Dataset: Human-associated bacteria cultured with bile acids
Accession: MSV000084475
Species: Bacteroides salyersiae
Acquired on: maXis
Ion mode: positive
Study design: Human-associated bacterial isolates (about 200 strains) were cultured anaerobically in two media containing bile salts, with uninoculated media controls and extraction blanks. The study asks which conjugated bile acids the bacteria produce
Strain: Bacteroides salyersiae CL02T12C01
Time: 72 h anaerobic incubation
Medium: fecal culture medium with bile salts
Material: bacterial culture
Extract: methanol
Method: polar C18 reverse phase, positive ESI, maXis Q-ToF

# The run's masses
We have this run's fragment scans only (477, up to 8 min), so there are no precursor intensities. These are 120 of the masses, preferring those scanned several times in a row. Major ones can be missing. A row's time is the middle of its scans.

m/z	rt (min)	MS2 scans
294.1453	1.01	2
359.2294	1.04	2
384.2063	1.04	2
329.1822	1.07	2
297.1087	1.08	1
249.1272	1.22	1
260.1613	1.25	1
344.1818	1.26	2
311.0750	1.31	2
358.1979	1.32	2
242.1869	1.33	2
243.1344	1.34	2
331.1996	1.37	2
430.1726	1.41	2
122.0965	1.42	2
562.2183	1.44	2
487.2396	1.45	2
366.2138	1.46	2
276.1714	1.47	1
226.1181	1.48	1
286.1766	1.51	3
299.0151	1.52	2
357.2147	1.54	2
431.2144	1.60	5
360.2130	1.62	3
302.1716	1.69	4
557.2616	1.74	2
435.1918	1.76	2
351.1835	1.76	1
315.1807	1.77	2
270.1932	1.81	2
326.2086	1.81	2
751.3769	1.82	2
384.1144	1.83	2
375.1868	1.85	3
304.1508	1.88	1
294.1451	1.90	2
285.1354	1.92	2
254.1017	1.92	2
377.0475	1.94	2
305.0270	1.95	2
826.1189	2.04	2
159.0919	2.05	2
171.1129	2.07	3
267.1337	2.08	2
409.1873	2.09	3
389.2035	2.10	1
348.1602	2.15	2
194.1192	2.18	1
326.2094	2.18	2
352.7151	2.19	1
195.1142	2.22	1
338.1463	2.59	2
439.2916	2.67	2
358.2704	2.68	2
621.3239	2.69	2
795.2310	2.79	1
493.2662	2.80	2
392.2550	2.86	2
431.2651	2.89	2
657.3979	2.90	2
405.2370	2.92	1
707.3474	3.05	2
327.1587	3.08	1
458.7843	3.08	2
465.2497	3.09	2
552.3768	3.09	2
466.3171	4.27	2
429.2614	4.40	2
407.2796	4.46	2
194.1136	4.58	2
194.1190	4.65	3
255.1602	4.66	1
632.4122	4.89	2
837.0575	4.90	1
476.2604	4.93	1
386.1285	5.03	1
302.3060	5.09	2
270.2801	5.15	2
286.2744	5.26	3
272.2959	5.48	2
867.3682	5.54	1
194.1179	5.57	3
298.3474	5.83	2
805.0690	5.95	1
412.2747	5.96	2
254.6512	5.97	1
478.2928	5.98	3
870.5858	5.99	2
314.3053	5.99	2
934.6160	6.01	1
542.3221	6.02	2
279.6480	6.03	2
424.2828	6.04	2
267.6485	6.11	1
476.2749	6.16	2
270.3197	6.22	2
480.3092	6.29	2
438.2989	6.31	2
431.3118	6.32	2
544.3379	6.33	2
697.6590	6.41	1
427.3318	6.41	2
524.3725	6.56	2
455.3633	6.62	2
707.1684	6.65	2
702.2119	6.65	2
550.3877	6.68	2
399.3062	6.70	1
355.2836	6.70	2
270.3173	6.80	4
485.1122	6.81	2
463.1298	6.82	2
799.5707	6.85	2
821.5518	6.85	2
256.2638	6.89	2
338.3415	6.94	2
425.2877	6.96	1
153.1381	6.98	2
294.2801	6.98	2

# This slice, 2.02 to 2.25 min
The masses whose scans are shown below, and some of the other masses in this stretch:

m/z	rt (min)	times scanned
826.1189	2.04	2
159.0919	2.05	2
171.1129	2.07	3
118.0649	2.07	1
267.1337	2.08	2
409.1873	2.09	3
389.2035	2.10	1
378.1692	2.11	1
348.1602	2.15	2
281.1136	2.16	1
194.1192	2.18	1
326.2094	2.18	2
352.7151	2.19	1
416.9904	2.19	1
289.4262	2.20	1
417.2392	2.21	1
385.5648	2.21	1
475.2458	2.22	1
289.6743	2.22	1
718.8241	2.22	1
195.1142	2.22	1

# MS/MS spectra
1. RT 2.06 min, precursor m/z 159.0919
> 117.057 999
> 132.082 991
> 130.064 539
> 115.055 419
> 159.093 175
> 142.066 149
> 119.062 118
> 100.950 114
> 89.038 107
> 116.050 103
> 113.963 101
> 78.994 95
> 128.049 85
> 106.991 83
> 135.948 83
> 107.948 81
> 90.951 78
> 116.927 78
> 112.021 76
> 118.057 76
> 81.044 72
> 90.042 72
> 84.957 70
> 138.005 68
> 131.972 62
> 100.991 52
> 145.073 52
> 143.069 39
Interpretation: Ion formula C10H11N2+; adduct and structure open. A better scan would help confirm this.

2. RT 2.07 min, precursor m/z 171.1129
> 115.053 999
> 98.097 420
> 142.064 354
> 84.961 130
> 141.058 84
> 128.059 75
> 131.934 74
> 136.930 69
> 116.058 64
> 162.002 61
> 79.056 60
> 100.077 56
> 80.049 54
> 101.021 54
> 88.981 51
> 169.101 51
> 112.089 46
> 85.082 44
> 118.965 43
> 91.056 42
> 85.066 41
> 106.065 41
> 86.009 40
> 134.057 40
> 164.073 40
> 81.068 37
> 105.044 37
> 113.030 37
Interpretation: Ion formula probably C8H15N2O2+. Some main peaks are unassigned, so the spectrum may be mixed.

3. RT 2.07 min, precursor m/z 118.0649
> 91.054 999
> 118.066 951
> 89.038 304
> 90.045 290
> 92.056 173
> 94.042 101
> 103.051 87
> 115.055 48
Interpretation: Ion formula C8H8N+; adduct and structure open. A better scan would help confirm this.
Fragment ions:
89.038: C7H5+
91.054: C7H7+
118.066: C8H8N+ precursor

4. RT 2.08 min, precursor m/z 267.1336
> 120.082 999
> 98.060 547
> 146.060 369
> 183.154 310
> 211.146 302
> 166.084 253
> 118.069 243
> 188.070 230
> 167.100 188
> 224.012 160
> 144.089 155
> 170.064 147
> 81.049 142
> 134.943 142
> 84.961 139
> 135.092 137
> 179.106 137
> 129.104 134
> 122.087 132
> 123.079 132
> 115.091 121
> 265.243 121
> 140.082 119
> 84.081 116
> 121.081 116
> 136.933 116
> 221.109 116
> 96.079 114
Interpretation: Ion formula C13H19N2O4+; adduct and structure open. A better scan would help confirm this.

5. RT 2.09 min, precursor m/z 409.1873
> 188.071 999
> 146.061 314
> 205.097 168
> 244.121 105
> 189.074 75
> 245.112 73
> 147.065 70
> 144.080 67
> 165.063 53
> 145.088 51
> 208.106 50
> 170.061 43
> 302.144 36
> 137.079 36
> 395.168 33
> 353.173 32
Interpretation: C22H25N4O4+; most likely C22H24N4O4 as [M+H]+. No structure assigned.
Fragment ions:
144.080: C10H10N+
188.071: C11H10NO2+
205.097: C11H13N2O2+
244.121: C14H16N2O2+•

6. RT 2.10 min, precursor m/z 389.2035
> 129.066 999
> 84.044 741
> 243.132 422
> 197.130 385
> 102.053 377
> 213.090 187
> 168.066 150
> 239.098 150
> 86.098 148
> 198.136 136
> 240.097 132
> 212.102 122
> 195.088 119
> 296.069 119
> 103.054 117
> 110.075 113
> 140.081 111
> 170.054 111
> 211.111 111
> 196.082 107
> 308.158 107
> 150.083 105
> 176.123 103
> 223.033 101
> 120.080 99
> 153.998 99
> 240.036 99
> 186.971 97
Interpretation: Ion formula probably C16H29N4O7+.
Fragment ions:
84.044: C4H6NO+
120.080: C8H10N+
129.066: C5H9N2O2+
153.998: C2H4NO7+
168.066: C8H10NO3+
195.088: C8H11N4O2+
196.082: C6H14NO6+
212.102: C9H14N3O3+
239.098: C6H15N4O6+
240.097: C10H14N3O4+
243.132: C11H19N2O4+
Possible structures for C16H28N4O7 [M+H]+ (probability):
0.14 Gln-Glu-Ile, CCC(C)C(NC(=O)C(CCC(=O)O)NC(=O)C(N)CCC(N)=O)C(=O)O
0.07 Glu-Gln-Leu, CC(C)CC(NC(=O)C(CCC(N)=O)NC(=O)C(N)CCC(=O)O)C(=O)O
0.06 Gln-Glu-Leu, CC(C)CC(NC(=O)C(CCC(=O)O)NC(=O)C(N)CCC(N)=O)C(=O)O
0.06 Gln-Leu-Glu, CC(C)CC(NC(=O)C(N)CCC(N)=O)C(=O)NC(CCC(=O)O)C(=O)O
0.67 something else

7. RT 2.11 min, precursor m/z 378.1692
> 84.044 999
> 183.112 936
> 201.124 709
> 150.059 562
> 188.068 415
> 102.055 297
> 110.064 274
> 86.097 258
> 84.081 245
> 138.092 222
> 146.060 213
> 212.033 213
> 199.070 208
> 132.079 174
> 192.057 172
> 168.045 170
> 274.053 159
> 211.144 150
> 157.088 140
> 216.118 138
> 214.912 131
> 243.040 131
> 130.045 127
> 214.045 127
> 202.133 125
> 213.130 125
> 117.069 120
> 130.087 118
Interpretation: Ion formula probably C15H28N3O6S+.
Fragment ions:
84.044: C4H6NO+
84.081: C5H10N+
86.097: C5H12N+
102.055: C4H8NO2+
130.087: C6H12NO2+
138.092: C8H12NO+
146.060: C9H8NO+
150.059: C5H12NO2S+
157.088: C11H11N+•
168.045: C11H6NO+
183.112: C9H15N2O2+
199.070: C8H11N2O4+
201.124: C9H17N2O3+
202.133: C12H16N3+
211.144: C11H19N2O2+
212.033: C4H10N3O5S+
213.130: C12H21OS+
214.045: C7H8N3O5+
Possible structures for C15H27N3O6S [M+H]+ (probability):
0.22 Glu-Val-Met, CSCCC(NC(=O)C(NC(=O)C(N)CCC(=O)O)C(C)C)C(=O)O
0.04 Val-Glu-Met, CSCCC(NC(=O)C(CCC(=O)O)NC(=O)C(N)C(C)C)C(=O)O
0.04 Asp-Ile-Met, CCC(C)C(NC(=O)C(N)CC(=O)O)C(=O)NC(CCSC)C(=O)O
0.70 something else

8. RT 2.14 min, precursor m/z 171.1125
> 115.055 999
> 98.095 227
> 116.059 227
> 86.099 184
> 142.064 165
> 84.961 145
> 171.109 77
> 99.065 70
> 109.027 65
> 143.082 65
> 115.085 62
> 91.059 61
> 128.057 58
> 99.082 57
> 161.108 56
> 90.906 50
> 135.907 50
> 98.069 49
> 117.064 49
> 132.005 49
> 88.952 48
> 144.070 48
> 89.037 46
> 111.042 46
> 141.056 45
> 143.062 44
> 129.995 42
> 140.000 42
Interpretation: Ion formula probably C8H15N2O2+. Some main peaks are unassigned, so the spectrum may be mixed.

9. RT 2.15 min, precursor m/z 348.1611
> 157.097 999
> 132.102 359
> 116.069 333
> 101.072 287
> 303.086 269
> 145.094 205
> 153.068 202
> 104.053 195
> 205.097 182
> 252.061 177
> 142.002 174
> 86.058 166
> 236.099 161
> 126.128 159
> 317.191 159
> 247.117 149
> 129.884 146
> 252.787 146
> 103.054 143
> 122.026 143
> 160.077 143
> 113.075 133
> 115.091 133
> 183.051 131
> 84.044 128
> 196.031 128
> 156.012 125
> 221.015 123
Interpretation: Ion formula probably C14H26N3O5S+. A better scan would help confirm this.

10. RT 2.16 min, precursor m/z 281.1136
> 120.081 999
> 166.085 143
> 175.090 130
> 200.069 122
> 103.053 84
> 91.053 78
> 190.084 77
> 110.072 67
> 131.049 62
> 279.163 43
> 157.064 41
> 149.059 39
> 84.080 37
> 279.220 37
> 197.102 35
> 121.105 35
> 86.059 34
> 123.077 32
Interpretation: [M+H]+ of C13H16N2O5; a weak lead is Asp-Phe, NC(CC(=O)O)C(=O)NC(Cc1ccccc1)C(=O)O or something close to it. A better scan would help confirm this.
Fragment ions:
120.081: C8H10N+
131.049: C9H7O+
157.064: C11H9O+

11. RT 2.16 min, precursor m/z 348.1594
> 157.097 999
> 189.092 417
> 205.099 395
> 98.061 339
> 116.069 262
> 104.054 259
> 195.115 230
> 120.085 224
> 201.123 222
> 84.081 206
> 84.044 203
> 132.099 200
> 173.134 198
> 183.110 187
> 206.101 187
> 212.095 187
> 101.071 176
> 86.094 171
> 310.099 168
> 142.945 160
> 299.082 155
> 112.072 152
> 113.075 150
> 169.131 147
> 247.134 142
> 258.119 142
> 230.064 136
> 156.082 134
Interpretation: Ion formula probably C14H26N3O5S+. A better scan would help confirm this.

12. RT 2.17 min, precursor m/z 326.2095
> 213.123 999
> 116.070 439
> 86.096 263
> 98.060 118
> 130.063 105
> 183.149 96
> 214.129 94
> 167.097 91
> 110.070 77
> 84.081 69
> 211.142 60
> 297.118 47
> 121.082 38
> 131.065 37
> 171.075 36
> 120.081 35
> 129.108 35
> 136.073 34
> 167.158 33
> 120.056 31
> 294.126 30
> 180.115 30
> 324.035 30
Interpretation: [M+H]+ of C16H27N3O4; a weak lead is Ile-Pro-Pro, CCC(C)C(N)C(=O)N1CCCC1C(=O)N1CCCC1C(=O)O or something close to it. Likely class: Polypeptides.
Fragment ions:
84.081: C5H10N+
86.096: C5H12N+
98.060: C5H8NO+
116.070: C5H10NO2+
183.149: C10H19N2O+
213.123: C10H17N2O3+

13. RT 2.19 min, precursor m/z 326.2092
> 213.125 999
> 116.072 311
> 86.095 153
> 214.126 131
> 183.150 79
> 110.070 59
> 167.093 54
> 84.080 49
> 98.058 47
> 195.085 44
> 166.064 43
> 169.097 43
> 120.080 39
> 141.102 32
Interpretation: C16H28N3O4+; most likely C16H27N3O4 as [M+H]+. No structure assigned. A better scan would help confirm this.
Fragment ions:
84.080: C5H10N+
166.064: C12H8N+
169.097: C8H13N2O2+
183.150: C10H19N2O+
213.125: C13H15N3+•
Possible structures for C16H27N3O4 [M+H]+ (probability):
0.31 Ile-Pro-Pro, CCC(C)C(N)C(=O)N1CCCC1C(=O)N1CCCC1C(=O)O
0.26 Leu-Pro-Pro, CC(C)CC(N)C(=O)N1CCCC1C(=O)N1CCCC1C(=O)O
0.43 something else

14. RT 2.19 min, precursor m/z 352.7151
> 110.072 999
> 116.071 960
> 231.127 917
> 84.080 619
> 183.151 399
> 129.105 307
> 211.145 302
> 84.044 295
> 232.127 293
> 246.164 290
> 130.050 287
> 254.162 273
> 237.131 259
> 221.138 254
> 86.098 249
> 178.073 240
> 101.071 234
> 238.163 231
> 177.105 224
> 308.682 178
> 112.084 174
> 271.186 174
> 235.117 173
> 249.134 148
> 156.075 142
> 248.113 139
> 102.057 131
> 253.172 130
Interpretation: Small ions: 130.050 C5H8NO3+, 116.071 C5H10NO2+, 101.071 C4H9N2O+, 84.080 C5H10N+, 84.044 C4H6NO+. Formula: undetermined. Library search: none.

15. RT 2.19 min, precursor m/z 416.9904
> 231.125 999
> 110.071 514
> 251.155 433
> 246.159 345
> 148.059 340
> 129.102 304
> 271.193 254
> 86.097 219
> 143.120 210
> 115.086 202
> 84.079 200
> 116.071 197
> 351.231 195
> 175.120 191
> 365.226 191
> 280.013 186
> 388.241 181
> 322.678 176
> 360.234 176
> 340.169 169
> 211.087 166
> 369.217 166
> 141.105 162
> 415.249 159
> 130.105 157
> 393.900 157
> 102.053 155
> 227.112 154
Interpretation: Small ions: 116.071 C5H10NO2+, 115.086 C5H11N2O+, 86.097 C5H12N+. Formula: undetermined. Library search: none.

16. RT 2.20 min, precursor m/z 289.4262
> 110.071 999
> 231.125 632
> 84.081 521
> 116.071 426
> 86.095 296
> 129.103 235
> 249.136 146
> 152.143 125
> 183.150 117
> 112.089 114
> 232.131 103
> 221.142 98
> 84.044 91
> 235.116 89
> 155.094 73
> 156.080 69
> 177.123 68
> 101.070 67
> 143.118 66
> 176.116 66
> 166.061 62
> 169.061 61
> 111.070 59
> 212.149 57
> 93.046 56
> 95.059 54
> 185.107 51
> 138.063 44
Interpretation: Small ions: 84.081 C5H10N+, 84.044 C4H6NO+. Formula: undetermined. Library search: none.

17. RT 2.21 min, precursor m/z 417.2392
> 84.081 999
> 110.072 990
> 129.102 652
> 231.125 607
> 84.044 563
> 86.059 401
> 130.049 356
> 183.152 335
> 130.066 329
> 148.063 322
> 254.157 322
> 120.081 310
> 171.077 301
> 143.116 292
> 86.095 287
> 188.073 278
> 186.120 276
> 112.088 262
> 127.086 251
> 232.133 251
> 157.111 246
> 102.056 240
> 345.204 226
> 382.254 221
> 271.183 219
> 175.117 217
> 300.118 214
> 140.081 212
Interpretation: Small ions: 140.081 C6H10N3O+, 130.066 C9H8N+, 130.049 C5H8NO3+, 120.081 C8H10N+, 84.081 C5H10N+, 84.044 C4H6NO+. Formula: undetermined. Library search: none.

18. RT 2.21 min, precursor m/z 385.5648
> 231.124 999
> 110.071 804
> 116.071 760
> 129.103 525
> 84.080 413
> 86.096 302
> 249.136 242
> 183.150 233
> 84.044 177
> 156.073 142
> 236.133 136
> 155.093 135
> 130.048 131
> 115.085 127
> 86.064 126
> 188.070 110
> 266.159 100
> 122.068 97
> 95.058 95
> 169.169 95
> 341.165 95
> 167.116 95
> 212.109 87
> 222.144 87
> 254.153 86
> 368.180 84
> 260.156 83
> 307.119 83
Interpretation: Small ions: 169.169 C10H21N2+, 116.071 C5H10NO2+, 110.071 C5H8N3+, 86.096 C5H12N+, 84.080 C5H10N+, 84.044 C4H6NO+. Formula: undetermined. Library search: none.

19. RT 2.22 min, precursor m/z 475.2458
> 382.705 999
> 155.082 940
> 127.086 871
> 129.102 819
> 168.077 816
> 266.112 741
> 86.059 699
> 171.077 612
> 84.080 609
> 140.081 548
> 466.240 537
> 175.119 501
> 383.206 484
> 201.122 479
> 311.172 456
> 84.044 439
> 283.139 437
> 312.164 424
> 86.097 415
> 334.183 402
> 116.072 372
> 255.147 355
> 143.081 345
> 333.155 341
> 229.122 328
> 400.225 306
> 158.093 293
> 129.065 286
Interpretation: Small ions: 143.081 C6H11N2O2+, 140.081 C6H10N3O+, 129.065 C5H9N2O2+, 86.097 C5H12N+, 84.080 C5H10N+, 84.044 C4H6NO+. Formula: undetermined. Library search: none.

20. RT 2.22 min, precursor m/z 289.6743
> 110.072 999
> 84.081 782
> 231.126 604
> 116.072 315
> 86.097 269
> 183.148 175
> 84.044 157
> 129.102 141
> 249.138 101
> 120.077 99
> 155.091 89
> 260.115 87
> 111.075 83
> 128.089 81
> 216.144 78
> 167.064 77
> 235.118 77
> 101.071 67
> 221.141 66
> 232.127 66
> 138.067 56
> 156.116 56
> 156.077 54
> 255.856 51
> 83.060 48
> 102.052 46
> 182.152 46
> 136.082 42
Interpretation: Small ions: 86.097 C5H12N+, 84.081 C5H10N+. Formula: undetermined. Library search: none.

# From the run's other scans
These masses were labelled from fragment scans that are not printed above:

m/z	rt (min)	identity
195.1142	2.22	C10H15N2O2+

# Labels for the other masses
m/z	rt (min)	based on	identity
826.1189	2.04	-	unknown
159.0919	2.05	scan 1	probably C10H11N2+
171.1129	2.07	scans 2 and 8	tentatively C8H15N2O2+ (the spectrum may be mixed)
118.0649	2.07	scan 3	probably C8H8N+
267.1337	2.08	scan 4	probably C13H19N2O4+
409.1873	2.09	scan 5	probably C22H24N4O4 [M+H]+
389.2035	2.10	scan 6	tentatively C16H29N4O7+
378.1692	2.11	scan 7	tentatively C15H28N3O6S+
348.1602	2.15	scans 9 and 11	tentatively C14H26N3O5S+
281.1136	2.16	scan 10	tentatively Asp-Phe or an isomer, C13H16N2O5 [M+H]+
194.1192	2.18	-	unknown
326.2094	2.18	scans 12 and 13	tentatively Ile-Pro-Pro or an isomer, C16H27N3O4 [M+H]+
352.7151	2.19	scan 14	unknown
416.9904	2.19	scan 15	unknown
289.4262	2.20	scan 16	unknown
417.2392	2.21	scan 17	unknown
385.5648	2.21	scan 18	unknown
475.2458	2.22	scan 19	unknown
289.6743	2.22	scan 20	unknown
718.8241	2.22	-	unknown